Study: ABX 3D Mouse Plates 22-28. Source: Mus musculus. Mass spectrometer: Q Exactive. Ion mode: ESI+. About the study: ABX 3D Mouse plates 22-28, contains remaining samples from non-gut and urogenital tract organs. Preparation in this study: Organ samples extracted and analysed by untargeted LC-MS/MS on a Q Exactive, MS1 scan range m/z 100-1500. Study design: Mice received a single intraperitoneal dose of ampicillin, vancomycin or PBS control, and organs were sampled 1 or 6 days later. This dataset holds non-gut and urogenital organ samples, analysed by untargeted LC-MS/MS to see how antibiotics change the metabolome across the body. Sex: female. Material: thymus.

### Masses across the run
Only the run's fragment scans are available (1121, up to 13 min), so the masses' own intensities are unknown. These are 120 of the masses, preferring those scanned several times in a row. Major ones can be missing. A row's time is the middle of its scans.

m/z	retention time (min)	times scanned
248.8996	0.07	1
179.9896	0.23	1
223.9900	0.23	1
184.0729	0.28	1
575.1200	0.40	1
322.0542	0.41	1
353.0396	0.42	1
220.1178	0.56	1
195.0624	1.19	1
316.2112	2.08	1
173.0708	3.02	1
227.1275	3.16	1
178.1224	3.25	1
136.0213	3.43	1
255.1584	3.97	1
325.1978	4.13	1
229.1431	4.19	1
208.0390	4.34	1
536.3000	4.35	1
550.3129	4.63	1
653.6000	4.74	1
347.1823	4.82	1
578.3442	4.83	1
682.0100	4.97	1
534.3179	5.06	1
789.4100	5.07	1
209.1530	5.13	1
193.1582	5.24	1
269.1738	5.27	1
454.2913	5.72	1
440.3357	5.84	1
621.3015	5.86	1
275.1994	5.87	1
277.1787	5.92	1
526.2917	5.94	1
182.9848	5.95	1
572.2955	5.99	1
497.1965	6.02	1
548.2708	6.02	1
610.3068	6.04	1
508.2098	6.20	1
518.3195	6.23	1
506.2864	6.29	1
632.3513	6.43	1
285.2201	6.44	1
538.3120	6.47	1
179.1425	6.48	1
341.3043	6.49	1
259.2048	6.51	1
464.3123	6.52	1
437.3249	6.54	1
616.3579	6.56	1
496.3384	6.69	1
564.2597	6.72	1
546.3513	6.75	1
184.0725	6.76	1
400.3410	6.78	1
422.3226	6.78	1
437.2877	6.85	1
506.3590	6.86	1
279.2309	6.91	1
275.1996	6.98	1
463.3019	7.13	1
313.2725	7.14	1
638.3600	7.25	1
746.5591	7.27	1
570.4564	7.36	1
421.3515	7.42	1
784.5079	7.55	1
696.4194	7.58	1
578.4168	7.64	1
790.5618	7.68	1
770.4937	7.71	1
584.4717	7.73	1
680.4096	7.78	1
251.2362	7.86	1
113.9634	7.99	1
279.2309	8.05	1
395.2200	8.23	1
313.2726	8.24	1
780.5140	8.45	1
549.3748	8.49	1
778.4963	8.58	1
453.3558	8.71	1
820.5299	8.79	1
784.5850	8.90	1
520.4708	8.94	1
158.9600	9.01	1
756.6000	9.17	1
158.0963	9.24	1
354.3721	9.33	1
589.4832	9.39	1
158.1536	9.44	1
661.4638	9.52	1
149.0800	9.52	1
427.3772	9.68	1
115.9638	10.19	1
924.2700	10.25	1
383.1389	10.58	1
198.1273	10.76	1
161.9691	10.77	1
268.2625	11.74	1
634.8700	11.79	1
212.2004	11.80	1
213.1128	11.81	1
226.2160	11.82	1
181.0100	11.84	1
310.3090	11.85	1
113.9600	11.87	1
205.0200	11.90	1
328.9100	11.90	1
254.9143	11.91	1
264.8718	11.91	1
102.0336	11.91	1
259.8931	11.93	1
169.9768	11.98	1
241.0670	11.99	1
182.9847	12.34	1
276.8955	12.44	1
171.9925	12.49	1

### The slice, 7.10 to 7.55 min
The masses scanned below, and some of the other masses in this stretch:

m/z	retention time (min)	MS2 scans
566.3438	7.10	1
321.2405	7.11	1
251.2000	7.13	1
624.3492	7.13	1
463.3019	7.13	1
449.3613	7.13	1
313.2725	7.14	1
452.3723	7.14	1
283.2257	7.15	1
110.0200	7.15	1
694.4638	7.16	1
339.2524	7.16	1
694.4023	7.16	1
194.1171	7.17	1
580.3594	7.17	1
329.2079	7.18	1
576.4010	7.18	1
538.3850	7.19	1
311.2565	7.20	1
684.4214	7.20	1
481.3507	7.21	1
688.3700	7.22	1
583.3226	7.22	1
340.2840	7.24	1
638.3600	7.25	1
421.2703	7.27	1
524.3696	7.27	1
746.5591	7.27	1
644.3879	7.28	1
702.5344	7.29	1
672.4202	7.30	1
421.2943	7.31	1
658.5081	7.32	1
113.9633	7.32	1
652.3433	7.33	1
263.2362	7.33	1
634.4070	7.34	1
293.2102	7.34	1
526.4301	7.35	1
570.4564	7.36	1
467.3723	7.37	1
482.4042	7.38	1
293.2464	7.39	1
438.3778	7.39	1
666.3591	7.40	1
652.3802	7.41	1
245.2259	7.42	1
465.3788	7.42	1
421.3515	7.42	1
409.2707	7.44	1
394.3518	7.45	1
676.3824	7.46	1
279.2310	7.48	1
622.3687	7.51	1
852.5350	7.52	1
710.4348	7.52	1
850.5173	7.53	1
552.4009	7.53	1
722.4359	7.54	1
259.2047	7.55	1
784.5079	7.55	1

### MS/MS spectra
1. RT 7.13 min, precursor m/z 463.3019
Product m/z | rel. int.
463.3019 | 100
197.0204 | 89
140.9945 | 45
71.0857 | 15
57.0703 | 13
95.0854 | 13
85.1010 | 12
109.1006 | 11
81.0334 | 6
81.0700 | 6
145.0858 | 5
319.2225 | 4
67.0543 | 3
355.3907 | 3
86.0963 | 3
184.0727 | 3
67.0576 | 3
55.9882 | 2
Ion formula probably C25H44NaO6+. This ion alone may not settle the call. Estimated probability 0.58.

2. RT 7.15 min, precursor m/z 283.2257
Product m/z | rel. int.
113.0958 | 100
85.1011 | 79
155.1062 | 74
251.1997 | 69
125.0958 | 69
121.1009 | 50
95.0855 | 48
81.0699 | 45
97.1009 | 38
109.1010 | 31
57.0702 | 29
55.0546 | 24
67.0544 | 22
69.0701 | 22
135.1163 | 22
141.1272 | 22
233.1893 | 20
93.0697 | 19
Precursor loses CH4O to 251.1997. A weak lead: FA 16:2;O methyl ester, C17H30O3, [M+H]+. Estimated probability 0.61.

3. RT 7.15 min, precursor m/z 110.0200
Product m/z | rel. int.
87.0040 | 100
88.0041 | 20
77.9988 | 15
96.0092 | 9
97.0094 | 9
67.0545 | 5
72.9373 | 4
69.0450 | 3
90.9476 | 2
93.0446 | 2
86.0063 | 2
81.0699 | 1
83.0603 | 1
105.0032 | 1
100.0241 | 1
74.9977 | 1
Reads as inorganic or metal-containing ion. This scan alone may not settle the call. Estimated probability 0.89.

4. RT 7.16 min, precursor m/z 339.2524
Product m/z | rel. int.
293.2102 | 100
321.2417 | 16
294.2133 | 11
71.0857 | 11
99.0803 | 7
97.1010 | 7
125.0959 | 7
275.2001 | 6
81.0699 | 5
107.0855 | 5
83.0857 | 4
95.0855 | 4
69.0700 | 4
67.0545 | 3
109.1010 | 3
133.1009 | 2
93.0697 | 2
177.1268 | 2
Precursor loses H2O to 321.2417, C2H6O to 293.2102. A weak lead: FA 18:3;O2 ethyl ester, C20H34O4, [M+H]+. Estimated probability 0.57.

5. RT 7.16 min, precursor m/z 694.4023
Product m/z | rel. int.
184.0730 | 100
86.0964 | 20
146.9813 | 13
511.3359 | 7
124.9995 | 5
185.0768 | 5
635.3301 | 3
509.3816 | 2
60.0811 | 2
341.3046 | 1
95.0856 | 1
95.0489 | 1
Ion formula probably C35H62NNaO9P+. Estimated probability 0.62.

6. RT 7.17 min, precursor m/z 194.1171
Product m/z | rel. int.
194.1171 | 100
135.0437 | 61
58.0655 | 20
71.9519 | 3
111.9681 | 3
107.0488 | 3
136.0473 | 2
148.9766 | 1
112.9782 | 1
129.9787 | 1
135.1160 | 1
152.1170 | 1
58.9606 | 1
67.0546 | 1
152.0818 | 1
Precursor loses C3H9N to 135.0437. [M]+ of C11H16NO2; best candidate, uncertain: (4-carboxyphenyl)methyl-trimethylazanium, C[N+](C)(C)Cc1ccc(C(=O)O)cc1. Estimated probability 0.58.
Possible structures for C11H16NO2 [M]+ (probability):
- (4-carboxyphenyl)methyl-trimethylazanium, C[N+](C)(C)Cc1ccc(C(=O)O)cc1, p=0.58
- (3-carboxyphenyl)methyl-trimethylazanium, C[N+](C)(C)Cc1cccc(C(=O)O)c1, p=0.06
- something else, p=0.36

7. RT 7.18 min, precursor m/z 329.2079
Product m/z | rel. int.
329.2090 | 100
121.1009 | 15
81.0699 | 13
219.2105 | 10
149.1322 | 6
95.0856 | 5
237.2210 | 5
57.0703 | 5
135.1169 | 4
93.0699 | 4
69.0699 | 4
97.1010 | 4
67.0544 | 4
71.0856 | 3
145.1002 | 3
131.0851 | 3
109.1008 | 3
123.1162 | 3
Ion formula probably C19H30NaO3+. This scan alone may not settle the call. Estimated probability 0.69.
Possible structures for C19H30O3 [M+Na]+ (probability):
- CC12CC(O)C3C(CCC4CC(O)CCC43C)C1CCC2=O, p=0.20
- 3beta,7alpha-dihydroxy-5alpha-androstan-17-one, CC12CCC3C(C(O)CC4CC(O)CCC43C)C1CCC2=O, p=0.08
- something else, p=0.72

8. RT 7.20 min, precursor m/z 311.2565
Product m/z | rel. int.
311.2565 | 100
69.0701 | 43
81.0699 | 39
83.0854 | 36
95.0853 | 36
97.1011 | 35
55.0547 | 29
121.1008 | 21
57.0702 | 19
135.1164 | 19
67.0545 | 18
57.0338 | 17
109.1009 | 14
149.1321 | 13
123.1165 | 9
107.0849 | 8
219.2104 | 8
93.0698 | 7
A weak lead: MG 16:1, C19H36O4, [M+H-H2O]+. Estimated probability 0.53.

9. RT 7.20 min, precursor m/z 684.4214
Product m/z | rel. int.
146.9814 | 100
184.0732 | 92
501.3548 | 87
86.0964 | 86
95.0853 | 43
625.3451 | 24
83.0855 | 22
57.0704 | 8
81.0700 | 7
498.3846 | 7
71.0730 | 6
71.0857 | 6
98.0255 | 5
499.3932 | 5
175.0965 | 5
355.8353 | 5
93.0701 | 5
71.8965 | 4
By mass alone: 95.0853 C7H11+, 86.0964 C5H12N+, 83.0855 C6H11+, 81.0700 C6H9+, 57.0704 C4H9+. No formula scored well. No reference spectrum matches.

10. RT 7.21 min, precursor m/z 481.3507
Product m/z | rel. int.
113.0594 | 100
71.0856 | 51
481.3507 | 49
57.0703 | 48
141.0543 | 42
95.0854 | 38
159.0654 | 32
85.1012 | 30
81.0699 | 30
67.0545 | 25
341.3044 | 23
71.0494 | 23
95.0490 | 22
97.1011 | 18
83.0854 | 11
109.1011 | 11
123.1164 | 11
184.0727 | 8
Ion formula probably C28H49O6+.

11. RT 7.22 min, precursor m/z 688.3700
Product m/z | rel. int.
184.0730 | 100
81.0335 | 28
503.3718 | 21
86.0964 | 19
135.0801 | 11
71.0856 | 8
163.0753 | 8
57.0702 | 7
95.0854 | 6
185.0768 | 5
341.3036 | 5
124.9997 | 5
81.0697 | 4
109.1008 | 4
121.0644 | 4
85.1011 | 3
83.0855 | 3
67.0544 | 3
By mass alone: 135.0801 C9H11O+, 86.0964 C5H12N+, 81.0335 C5H5O+, 71.0856 C5H11+, 57.0702 C4H9+. No formula scored well. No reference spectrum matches.

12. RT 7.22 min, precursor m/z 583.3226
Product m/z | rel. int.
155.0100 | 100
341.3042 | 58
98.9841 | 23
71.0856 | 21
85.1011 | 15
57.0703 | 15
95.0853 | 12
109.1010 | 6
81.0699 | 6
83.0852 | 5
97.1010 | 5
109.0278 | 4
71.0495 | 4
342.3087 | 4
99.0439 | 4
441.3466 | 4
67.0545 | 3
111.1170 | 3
Probably LPI 18:0, C27H53O12P, as [M+H-H2O]+. Estimated probability 0.81.

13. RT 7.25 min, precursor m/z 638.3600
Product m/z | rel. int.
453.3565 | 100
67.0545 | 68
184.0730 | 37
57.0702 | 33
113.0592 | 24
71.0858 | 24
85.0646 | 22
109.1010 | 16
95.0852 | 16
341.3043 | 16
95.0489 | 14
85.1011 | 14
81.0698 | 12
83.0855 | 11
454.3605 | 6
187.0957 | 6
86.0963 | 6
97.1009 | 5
By mass alone: 109.1010 C8H13+, 85.0646 C5H9O+, 71.0858 C5H11+, 67.0545 C5H7+, 57.0702 C4H9+. No formula scored well. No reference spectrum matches.

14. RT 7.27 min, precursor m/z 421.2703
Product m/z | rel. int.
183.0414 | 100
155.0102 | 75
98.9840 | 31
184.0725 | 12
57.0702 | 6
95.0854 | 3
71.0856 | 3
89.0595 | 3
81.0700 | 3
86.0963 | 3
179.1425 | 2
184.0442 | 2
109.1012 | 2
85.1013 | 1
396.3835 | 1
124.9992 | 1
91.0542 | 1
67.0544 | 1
Ion formula probably C21H42O6P+. Estimated probability 0.58.

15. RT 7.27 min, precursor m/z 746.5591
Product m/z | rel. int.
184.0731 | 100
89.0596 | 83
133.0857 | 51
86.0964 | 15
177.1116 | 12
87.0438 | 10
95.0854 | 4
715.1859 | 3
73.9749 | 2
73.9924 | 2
By mass alone: 133.0857 C6H13O3+, 89.0596 C4H9O2+, 87.0438 C4H7O2+, 86.0964 C5H12N+. Possible markers: 133.0857 (polyethylene glycol unit), 89.0596 (polyethylene glycol unit). No formula scored well. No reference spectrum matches.

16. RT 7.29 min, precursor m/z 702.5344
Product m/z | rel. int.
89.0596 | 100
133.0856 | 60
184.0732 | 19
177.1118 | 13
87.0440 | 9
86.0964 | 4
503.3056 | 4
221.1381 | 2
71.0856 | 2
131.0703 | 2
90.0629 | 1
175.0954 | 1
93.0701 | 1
Likely formula C35H72O12 ([M+NH4]+, ion C35H76NO12+). Estimated probability 0.85. Class: Organooxygen compounds.
Possible structures for C35H72O12 [M+NH4]+ (probability):
- CCCCCCCCCCCCCOCCOCCOCCOCCOCCOCCOCCOCCOCCOCCOCCO, p=0.46
- CC(C)CCCCCCCCCCOCCOCCOCCOCCOCCOCCOCCOCCOCCOCCOCCO, p=0.04
- something else, p=0.50

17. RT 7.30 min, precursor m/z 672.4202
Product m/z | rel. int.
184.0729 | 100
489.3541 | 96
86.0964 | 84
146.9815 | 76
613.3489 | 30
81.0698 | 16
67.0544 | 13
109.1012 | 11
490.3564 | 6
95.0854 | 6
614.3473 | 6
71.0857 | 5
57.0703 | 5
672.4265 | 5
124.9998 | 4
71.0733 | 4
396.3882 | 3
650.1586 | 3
Precursor loses C3H9N to 613.3489. Ion formula probably C33H64NNaO9P+. Estimated probability 0.63.

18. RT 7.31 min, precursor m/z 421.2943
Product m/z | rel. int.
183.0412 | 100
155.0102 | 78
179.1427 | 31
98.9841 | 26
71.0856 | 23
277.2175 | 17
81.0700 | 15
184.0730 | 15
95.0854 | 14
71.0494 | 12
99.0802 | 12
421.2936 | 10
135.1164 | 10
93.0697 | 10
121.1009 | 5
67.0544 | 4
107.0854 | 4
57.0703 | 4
Ion formula probably C25H41O5+. This scan alone may not settle the call. Much of the strong signal is not assigned to this ion.

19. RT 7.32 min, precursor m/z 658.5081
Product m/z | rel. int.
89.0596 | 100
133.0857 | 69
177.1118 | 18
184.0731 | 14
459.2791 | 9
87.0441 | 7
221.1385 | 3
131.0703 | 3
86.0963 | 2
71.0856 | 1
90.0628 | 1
Likely formula C33H68O11 ([M+NH4]+, ion C33H72NO11+). Estimated probability 0.78. Class: Organooxygen compounds.
Possible structures for C33H68O11 [M+NH4]+ (probability):
- C13-Alcohol-10-ethoxylate, CCCCCCCCCCCCCOCCOCCOCCOCCOCCOCCOCCOCCOCCOCCO, p=0.23
- CCCCCCCCCCCC(C)OCCOCCOCCOCCOCCOCCOCCOCCOCCOCCO, p=0.20
- CC(C)CCCCCCCCCCOCCOCCOCCOCCOCCOCCOCCOCCOCCOCCO, p=0.05
- something else, p=0.52

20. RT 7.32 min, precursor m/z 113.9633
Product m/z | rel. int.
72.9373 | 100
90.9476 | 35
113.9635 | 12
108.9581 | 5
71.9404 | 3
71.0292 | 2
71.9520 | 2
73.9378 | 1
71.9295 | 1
Probably not a sample metabolite as such: iron adduct ion, FeC2H4NO+. Estimated probability 0.97.

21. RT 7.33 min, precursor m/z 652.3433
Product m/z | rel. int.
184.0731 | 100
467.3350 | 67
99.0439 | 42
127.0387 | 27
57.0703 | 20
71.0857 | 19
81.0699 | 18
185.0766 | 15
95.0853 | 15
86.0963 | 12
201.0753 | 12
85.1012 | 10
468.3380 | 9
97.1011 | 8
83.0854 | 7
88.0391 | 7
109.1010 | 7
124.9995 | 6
Likely formula C30H54NO12P ([M+H]+, ion C30H55NO12P+). Estimated probability 0.91. Class: Glycerophospholipids.

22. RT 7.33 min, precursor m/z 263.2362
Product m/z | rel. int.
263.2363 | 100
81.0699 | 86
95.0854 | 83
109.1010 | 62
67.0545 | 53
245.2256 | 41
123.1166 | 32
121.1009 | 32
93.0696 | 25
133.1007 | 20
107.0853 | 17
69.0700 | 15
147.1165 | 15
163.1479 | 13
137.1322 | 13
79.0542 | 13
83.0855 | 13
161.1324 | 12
Precursor loses H2O to 245.2256. Composition C18H31O+; not identified further. Estimated probability 1.00. Class: Fatty Acyls.

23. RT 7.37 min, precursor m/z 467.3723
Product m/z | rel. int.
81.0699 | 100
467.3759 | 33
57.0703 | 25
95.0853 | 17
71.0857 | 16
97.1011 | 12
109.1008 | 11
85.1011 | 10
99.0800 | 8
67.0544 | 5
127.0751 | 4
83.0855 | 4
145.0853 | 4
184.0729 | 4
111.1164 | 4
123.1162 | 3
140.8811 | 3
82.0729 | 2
Ion formula probably C28H51O5+. Estimated probability 0.53.

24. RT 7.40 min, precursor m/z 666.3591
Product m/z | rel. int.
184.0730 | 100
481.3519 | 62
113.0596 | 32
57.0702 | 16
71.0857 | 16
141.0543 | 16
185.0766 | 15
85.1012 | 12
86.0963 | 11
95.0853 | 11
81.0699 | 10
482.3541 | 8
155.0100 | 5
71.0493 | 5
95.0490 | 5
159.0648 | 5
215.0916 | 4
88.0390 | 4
A weak lead: PS 25:2;O2, C31H56NO12P, [M+H]+. Estimated probability 0.79.

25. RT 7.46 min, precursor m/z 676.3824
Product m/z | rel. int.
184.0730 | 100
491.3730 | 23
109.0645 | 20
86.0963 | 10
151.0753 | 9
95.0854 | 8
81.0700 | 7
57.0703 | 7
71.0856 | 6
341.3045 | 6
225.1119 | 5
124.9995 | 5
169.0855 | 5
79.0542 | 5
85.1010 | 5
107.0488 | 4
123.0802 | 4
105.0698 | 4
By mass alone: 151.0753 C9H11O2+, 109.0645 C7H9O+, 95.0854 C7H11+, 86.0963 C5H12N+, 81.0700 C6H9+. Candidate ion formulas, none certain: C40H54NO8+ 0.45. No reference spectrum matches.

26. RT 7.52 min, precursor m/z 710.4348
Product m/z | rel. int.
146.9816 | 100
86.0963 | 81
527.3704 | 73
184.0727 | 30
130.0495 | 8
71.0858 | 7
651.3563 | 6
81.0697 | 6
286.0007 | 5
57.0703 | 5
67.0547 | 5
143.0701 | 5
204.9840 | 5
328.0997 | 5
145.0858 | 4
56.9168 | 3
Likely formula C36H66NO9P ([M+Na]+, ion C36H66NNaO9P+). This ion alone may not settle the call. Estimated probability 0.72.

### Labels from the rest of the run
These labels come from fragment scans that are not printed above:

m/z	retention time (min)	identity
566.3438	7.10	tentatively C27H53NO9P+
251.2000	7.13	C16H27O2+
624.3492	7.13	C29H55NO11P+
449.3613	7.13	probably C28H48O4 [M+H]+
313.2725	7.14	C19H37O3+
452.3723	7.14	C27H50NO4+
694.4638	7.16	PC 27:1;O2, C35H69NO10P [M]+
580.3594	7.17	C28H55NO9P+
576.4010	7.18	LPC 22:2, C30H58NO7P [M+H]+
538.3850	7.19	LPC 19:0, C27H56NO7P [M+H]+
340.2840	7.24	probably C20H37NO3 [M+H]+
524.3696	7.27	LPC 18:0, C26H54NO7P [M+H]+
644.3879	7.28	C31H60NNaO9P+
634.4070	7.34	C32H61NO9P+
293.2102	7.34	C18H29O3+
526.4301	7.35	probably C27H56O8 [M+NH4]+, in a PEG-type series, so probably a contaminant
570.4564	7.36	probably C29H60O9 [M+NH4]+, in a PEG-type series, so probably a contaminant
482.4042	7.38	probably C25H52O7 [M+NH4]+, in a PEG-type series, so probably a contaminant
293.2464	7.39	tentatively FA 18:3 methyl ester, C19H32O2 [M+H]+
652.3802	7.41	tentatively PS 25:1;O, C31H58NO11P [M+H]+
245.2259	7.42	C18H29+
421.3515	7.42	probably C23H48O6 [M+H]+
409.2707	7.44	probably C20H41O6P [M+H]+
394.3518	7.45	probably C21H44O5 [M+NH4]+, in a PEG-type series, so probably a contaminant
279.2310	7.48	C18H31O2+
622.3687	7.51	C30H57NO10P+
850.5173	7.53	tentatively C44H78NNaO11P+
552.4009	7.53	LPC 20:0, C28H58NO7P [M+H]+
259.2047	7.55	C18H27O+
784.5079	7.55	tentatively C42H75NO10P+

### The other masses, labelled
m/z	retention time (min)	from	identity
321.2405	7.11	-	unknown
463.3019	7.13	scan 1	tentatively C25H44NaO6+
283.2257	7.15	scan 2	tentatively FA 16:2;O methyl ester, C17H30O3 [M+H]+
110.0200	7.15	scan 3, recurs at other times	probably an inorganic or metal-containing ion (perhaps background, or a peak's tail)
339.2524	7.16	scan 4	tentatively FA 18:3;O2 ethyl ester, C20H34O4 [M+H]+
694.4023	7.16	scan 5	tentatively C35H62NNaO9P+
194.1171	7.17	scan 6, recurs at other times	tentatively (4-carboxyphenyl)methyl-trimethylazanium, C11H16NO2 [M]+, usually a lab contaminant (perhaps background, or a peak's tail)
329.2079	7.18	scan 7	tentatively C19H30NaO3+
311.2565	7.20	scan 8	tentatively MG 16:1, C19H36O4 [M+H-H2O]+
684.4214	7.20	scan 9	unknown
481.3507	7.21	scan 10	tentatively C28H49O6+
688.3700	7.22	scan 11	unknown
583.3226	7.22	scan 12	likely LPI 18:0, C27H53O12P [M+H-H2O]+
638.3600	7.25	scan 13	unknown
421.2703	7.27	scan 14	tentatively C21H42O6P+
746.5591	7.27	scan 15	unknown
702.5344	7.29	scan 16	probably C35H72O12 [M+NH4]+
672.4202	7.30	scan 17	tentatively C33H64NNaO9P+
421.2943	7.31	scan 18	tentatively C25H41O5+ (the spectrum may be mixed)
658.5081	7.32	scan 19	probably C33H68O11 [M+NH4]+
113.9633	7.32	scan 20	probably an iron adduct ion
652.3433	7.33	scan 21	probably C30H54NO12P [M+H]+
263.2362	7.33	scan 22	C18H31O+
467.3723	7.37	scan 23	tentatively C28H51O5+
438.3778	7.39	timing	probably [M+NH4]+ of the molecule that gives 421.3515 (C23H48O6)
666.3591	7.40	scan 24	tentatively PS 25:2;O2, C31H56NO12P [M+H]+
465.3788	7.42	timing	probably [M+H]+ of the molecule that gives 482.4042 (C25H52O7), in a PEG-type series, so probably a contaminant
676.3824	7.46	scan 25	unknown
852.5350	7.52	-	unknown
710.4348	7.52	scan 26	probably C36H66NO9P [M+Na]+
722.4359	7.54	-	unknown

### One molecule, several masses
- At 7.38 min, 2 masses probably come from one molecule, C25H52O7, in a PEG-type series, so probably a contaminant: 482.4042 [M+NH4]+ and 465.3788 [M+H]+.
- At 7.42 min, 2 masses probably come from one molecule, C23H48O6: 421.3515 [M+H]+ and 438.3778 [M+NH4]+.